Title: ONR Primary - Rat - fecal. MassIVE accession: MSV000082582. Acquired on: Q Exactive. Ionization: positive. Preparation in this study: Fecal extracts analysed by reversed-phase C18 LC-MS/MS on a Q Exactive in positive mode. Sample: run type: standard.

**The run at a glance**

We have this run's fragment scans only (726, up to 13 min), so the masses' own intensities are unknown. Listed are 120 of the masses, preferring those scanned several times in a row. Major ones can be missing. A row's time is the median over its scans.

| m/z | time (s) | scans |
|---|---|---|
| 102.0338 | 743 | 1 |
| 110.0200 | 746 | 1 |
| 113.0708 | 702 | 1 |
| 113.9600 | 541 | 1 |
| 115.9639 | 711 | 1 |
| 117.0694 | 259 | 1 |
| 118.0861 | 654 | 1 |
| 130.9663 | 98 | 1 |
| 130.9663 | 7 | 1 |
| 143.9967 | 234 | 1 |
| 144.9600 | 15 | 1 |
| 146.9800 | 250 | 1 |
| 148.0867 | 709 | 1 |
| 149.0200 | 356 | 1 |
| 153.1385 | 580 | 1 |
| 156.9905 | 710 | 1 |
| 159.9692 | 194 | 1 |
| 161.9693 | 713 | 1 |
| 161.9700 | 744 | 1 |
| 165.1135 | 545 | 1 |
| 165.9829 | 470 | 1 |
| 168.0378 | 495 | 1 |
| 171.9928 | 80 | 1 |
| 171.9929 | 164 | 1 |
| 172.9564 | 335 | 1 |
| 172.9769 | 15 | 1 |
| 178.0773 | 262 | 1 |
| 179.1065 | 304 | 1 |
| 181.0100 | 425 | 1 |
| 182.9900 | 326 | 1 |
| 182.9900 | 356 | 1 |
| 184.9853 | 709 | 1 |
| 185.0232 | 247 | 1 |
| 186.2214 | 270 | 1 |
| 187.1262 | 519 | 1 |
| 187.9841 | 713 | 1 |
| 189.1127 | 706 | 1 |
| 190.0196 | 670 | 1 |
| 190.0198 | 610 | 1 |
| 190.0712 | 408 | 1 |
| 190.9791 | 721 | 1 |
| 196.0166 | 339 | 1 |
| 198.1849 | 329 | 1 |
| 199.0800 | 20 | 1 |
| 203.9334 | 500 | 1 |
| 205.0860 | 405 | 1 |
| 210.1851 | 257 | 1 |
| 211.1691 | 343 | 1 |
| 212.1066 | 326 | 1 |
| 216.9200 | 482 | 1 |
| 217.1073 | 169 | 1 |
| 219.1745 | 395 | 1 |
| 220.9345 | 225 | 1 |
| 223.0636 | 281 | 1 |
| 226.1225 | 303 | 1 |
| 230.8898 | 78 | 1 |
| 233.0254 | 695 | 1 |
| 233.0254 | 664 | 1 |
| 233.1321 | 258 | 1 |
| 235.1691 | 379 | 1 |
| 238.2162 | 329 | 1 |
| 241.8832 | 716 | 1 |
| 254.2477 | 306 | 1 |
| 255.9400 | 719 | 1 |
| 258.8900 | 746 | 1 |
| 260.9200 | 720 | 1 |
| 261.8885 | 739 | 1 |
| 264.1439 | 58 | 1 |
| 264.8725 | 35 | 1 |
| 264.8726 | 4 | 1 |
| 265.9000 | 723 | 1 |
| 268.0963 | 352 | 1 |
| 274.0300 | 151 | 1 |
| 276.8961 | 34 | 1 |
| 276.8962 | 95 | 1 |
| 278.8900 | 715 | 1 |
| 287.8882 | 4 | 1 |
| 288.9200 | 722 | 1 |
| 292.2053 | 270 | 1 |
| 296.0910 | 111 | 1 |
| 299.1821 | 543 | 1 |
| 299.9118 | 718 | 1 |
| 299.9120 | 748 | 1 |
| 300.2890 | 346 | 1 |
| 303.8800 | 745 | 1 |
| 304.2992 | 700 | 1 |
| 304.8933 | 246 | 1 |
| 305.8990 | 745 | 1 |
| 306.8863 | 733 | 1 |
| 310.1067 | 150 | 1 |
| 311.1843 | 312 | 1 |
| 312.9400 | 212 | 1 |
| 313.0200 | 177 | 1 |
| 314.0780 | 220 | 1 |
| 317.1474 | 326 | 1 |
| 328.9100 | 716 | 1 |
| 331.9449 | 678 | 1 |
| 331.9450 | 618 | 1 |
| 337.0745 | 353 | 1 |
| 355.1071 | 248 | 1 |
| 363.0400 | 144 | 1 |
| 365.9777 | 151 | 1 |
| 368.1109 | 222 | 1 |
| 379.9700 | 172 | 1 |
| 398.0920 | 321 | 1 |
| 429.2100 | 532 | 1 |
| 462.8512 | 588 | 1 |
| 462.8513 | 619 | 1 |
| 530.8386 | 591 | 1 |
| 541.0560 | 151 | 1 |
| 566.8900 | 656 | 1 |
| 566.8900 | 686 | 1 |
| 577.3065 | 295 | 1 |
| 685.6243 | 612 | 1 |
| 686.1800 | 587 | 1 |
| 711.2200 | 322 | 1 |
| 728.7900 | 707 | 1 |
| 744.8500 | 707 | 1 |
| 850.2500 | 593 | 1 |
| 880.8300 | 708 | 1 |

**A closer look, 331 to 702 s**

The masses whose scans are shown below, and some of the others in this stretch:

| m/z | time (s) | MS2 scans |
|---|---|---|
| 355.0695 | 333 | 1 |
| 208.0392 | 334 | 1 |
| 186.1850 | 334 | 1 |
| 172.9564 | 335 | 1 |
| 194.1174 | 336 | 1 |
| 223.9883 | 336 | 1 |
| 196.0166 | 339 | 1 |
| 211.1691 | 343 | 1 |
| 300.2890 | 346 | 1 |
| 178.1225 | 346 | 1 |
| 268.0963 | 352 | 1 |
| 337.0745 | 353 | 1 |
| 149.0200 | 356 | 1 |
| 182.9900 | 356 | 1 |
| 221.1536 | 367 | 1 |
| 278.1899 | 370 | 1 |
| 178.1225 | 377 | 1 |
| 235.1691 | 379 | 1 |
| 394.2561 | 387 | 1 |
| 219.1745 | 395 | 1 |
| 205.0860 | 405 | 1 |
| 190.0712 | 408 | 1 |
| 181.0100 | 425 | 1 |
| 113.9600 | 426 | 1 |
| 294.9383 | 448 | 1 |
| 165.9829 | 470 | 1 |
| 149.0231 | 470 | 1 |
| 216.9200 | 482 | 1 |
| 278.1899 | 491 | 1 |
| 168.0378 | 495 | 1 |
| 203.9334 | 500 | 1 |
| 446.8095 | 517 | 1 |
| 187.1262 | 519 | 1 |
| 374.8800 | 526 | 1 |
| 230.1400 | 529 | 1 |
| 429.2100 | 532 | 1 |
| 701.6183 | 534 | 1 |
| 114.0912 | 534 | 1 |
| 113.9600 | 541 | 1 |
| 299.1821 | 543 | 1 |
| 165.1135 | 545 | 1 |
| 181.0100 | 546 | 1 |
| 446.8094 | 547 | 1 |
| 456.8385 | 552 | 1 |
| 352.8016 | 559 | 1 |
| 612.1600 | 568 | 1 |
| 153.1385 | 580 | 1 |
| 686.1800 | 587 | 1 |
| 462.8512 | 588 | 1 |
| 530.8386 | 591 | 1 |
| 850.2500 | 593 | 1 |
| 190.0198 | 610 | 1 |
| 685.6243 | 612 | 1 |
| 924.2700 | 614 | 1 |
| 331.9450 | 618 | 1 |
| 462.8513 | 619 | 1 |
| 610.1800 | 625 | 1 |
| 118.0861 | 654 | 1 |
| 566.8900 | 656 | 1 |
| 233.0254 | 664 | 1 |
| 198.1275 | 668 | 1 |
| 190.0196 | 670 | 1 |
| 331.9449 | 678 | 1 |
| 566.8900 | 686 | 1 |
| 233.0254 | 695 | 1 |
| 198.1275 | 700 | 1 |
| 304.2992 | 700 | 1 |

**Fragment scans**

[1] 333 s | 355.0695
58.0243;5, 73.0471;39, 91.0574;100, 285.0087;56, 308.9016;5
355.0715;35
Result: Reads as siloxane background ion. Confidence 0.95.

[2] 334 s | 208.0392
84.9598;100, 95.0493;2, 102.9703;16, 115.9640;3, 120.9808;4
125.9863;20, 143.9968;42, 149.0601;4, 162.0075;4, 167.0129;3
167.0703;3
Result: Likely calcium adduct ion: CaC7H10N3O2+. Confidence 0.80.

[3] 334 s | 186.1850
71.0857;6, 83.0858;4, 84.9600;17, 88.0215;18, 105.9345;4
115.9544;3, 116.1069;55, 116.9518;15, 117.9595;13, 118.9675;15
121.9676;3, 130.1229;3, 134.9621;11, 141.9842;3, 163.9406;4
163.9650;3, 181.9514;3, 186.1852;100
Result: Likely formula C11H23NO ([M+H]+, ion C11H24NO+).

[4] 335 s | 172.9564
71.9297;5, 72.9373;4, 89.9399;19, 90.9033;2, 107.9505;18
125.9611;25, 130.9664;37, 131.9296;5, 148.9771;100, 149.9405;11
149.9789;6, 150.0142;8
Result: Reads as inorganic or metal-containing ion. Confidence 0.80.

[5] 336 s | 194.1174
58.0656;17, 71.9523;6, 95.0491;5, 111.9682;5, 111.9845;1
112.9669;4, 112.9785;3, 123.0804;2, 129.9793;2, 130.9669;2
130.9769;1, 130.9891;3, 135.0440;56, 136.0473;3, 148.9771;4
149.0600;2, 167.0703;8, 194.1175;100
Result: Mass differences fit C3H9N to 135.0440. Fragments: 135.0440 C8H7O2+, 95.0491 C6H7O+, 58.0656 C3H8N+. Likely formula C11H16NO2 ([M]+, ion C11H16NO2+). Confidence 0.78.
Candidates for C11H16NO2 [M]+, with the chance of each: (4-carboxyphenyl)methyl-trimethylazanium, C[N+](C)(C)Cc1ccc(C(=O)O)cc1 0.48 | (3-carboxyphenyl)methyl-trimethylazanium, C[N+](C)(C)Cc1cccc(C(=O)O)c1 0.03 | other 0.49

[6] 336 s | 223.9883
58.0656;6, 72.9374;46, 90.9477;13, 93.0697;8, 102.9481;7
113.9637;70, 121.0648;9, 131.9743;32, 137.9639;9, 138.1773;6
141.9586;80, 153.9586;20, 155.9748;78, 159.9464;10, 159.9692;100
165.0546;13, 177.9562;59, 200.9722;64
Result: Reads as inorganic or metal-containing ion. Confidence 0.80.

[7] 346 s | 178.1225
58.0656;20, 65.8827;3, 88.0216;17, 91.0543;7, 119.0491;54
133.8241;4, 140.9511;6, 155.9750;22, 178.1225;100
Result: Composition C11H16NO+; not identified further. Confidence 1.00.
Candidates for C11H16NO [M]+, with the chance of each: trimethyl(phenacyl)azanium, C[N+](C)(C)CC(=O)c1ccccc1 0.23 | (3-formylphenyl)methyl-trimethylazanium, C[N+](C)(C)Cc1cccc(C=O)c1 0.18 | (2-formylphenyl)methyl-trimethylazanium, C[N+](C)(C)Cc1ccccc1C=O 0.17 | (4-formylphenyl)methyl-trimethylazanium, C[N+](C)(C)Cc1ccc(C=O)cc1 0.04 | other 0.38

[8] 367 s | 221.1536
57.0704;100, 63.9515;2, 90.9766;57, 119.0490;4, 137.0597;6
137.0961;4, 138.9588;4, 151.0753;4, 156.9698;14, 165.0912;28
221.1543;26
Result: Mass differences fit C4H8 to 165.0912. [M+H]+ of C14H20O2, probably 2,6-Di-tert-butyl-1,4-benzoquinone, CC(C)(C)C1=CC(=O)C=C(C(C)(C)C)C1=O. Confidence 0.79. Class: Prenol lipids.
Candidates for C14H20O2 [M+H]+, with the chance of each: 2,6-Di-tert-butyl-1,4-benzoquinone, CC(C)(C)C1=CC(=O)C=C(C(C)(C)C)C1=O 0.79 | CC(C)(C)C1=CC(=O)C(C(C)(C)C)=CC1=O 0.08 | other 0.13

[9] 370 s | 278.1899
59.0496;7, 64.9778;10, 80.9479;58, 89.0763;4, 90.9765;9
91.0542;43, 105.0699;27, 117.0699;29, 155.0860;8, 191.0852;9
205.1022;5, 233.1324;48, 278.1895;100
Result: Mass differences fit C2H7N to 233.1324. Fragments: 233.1324 C18H17+, 191.0852 C15H11+, 155.0860 C12H11+, 117.0699 C9H9+, 105.0699 C8H9+, 91.0542 C7H7+. Composition C20H24N+; not identified further. Confidence 1.00. Class: Dibenzocycloheptenes.

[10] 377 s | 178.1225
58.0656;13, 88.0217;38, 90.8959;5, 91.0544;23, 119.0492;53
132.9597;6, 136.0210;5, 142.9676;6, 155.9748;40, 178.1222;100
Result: Composition C11H16NO+; not identified further. Confidence 1.00.
Candidates for C11H16NO [M]+, with the chance of each: trimethyl(phenacyl)azanium, C[N+](C)(C)CC(=O)c1ccccc1 0.23 | (3-formylphenyl)methyl-trimethylazanium, C[N+](C)(C)Cc1cccc(C=O)c1 0.18 | (2-formylphenyl)methyl-trimethylazanium, C[N+](C)(C)Cc1ccccc1C=O 0.17 | (4-formylphenyl)methyl-trimethylazanium, C[N+](C)(C)Cc1ccc(C=O)cc1 0.04 | other 0.38

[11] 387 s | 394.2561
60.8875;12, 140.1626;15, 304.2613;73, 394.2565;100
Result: Tentative composition C20H37NNaO5+. Confidence 0.52.

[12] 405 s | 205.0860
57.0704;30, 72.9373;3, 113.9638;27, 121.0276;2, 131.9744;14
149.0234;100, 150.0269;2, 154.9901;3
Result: Mass differences fit C4H8 to 149.0234. Fragments: 149.0234 C8H5O3+, 57.0704 C4H9+. [M+H-H2O]+ of C12H14O4, probably Monobutyl phthalate, CCCCOC(=O)c1ccccc1C(=O)O. Confidence 0.73. Class: Benzene and substituted derivatives.
Candidates for C12H14O4 [M+H-H2O]+, with the chance of each: Monobutyl phthalate, CCCCOC(=O)c1ccccc1C(=O)O 0.73 | other 0.27

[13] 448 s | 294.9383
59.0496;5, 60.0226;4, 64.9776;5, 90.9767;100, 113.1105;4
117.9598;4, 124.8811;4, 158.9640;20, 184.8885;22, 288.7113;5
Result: Reads as salt cluster ion. Confidence 0.80.

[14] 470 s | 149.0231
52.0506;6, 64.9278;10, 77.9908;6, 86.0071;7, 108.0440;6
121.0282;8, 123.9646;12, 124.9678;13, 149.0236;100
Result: Mass differences fit CO to 121.0282. Tentative composition C8H5O3+.

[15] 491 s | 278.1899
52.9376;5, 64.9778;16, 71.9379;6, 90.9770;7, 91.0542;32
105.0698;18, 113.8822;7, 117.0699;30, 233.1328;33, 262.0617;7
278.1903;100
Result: Peaks explained: 233.1328 C18H17+, 117.0699 C9H9+, 105.0698 C8H9+, 91.0542 C7H7+. Composition C20H24N+; not identified further. Confidence 1.00.

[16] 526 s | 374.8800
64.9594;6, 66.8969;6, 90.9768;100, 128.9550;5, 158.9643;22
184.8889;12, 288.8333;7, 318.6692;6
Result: Reads as inorganic or metal-containing ion. Confidence 0.80.

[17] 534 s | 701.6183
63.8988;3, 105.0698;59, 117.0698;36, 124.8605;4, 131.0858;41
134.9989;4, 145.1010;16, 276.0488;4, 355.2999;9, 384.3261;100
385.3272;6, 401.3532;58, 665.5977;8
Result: Tentatively CCCCCCC(O)CCCCCCCCCCC(=O)NCc1cccc(CNC(=O)CCCCCCCCCCC(O)CCCCCC)c1 or a related isomer (C44H80N2O4, [M+H]+). Confidence 0.52. Class: Fatty Acyls.

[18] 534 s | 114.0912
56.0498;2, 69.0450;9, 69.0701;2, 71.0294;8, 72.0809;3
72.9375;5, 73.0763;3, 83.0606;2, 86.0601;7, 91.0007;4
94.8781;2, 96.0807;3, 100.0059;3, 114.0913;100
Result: Mass differences fit H2O to 96.0807, C2H4 to 86.0601, C2H2O to 72.0809, CH3NO to 69.0701. Fragments: 96.0807 C6H10N+, 86.0601 C4H8NO+, 72.0809 C4H10N+, 69.0701 C5H9+, 56.0498 C3H6N+. Likely formula C6H11NO ([M+H]+, ion C6H12NO+).

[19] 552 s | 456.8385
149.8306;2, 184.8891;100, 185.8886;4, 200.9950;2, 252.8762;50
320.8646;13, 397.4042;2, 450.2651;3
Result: Reads as inorganic or metal-containing ion. Confidence 0.80.

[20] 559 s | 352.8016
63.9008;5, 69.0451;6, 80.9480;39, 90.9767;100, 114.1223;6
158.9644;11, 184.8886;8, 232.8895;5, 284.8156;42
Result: Reads as inorganic or metal-containing ion. Confidence 0.80.

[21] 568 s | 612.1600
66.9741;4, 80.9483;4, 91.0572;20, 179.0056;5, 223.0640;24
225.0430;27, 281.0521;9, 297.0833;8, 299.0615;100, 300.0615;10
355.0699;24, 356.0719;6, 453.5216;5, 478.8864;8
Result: Reads as siloxane background ion. Confidence 0.95.

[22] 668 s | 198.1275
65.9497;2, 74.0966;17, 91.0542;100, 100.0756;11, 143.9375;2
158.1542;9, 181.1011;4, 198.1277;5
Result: Composition C14H16N+; not identified further. Confidence 1.00. Class: Benzene and substituted derivatives.

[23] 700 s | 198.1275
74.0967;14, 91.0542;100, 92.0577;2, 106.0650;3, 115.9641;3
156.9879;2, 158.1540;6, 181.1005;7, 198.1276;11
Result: Fragment formulas: 181.1005 C14H13+, 91.0542 C7H7+. Composition C14H16N+; not identified further. Confidence 1.00. Class: Benzene and substituted derivatives.

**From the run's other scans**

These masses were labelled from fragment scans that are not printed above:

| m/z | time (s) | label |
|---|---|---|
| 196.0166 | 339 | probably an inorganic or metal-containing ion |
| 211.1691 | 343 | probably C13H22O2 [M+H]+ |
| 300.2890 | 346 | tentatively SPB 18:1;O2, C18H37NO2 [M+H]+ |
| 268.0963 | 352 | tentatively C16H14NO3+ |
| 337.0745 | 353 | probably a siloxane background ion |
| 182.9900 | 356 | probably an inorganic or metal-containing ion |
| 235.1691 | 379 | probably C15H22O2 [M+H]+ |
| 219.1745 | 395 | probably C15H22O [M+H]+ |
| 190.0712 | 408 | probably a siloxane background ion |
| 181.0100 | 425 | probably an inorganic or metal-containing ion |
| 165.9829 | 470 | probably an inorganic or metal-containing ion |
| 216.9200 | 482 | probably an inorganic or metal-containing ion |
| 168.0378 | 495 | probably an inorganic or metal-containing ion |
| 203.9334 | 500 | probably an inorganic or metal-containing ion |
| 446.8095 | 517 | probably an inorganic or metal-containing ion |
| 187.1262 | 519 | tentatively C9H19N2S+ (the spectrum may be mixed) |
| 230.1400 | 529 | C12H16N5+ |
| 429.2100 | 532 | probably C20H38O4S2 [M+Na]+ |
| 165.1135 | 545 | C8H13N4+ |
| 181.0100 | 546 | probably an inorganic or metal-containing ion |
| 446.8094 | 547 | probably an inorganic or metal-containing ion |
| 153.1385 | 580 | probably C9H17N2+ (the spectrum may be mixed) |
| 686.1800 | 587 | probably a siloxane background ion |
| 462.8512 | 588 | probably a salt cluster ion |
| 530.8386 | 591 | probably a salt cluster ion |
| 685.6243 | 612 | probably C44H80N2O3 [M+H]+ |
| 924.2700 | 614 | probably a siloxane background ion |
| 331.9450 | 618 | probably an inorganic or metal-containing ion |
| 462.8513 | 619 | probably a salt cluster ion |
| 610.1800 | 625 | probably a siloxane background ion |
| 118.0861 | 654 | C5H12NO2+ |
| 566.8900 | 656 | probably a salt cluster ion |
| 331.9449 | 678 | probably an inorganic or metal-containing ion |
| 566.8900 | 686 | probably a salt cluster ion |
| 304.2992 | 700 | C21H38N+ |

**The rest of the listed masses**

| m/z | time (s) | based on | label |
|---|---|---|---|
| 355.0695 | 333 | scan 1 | probably a siloxane background ion |
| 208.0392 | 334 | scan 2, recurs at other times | probably a calcium adduct ion (perhaps background, or a peak's tail) |
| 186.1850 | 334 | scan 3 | probably C11H23NO [M+H]+ |
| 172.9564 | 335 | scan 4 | probably an inorganic or metal-containing ion |
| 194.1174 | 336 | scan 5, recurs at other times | probably C11H16NO2 [M]+ (perhaps background, or a peak's tail) |
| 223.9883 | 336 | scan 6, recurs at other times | probably an inorganic or metal-containing ion (perhaps background, or a peak's tail) |
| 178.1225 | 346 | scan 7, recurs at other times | C11H16NO+ (perhaps background, or a peak's tail) |
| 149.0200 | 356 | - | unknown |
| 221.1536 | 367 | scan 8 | likely 2,6-Di-tert-butyl-1,4-benzoquinone, C14H20O2 [M+H]+, usually a lab contaminant |
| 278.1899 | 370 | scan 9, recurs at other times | C20H24N+ (perhaps background, or a peak's tail) |
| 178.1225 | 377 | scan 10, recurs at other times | C11H16NO+ (perhaps background, or a peak's tail) |
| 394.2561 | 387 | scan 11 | tentatively C20H37NNaO5+ |
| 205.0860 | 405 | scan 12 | likely Monobutyl phthalate, C12H14O4 [M+H-H2O]+, usually a lab contaminant |
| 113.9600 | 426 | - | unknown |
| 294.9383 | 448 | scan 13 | probably a salt cluster ion |
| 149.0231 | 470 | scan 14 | tentatively C8H5O3+ |
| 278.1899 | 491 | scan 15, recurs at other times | C20H24N+ (perhaps background, or a peak's tail) |
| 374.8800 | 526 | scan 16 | probably an inorganic or metal-containing ion |
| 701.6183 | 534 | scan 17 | tentatively CCCCCCC(O)CCCCCCCCCCC(=O)NCc1cccc(CNC(=O)CCCCCCCCCCC(O)CCCCCC)c1 or an isomer, C44H80N2O4 [M+H]+, usually a lab contaminant |
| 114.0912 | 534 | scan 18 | probably C6H11NO [M+H]+ |
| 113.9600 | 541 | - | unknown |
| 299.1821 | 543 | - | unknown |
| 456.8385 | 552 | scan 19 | probably an inorganic or metal-containing ion |
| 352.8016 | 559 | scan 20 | probably an inorganic or metal-containing ion |
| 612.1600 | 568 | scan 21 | probably a siloxane background ion |
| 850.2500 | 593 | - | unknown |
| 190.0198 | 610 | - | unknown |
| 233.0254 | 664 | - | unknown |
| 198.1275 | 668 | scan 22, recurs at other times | C14H16N+ (perhaps background, or a peak's tail) |
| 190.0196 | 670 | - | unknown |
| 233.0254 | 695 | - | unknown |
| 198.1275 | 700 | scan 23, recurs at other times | C14H16N+ (perhaps background, or a peak's tail) |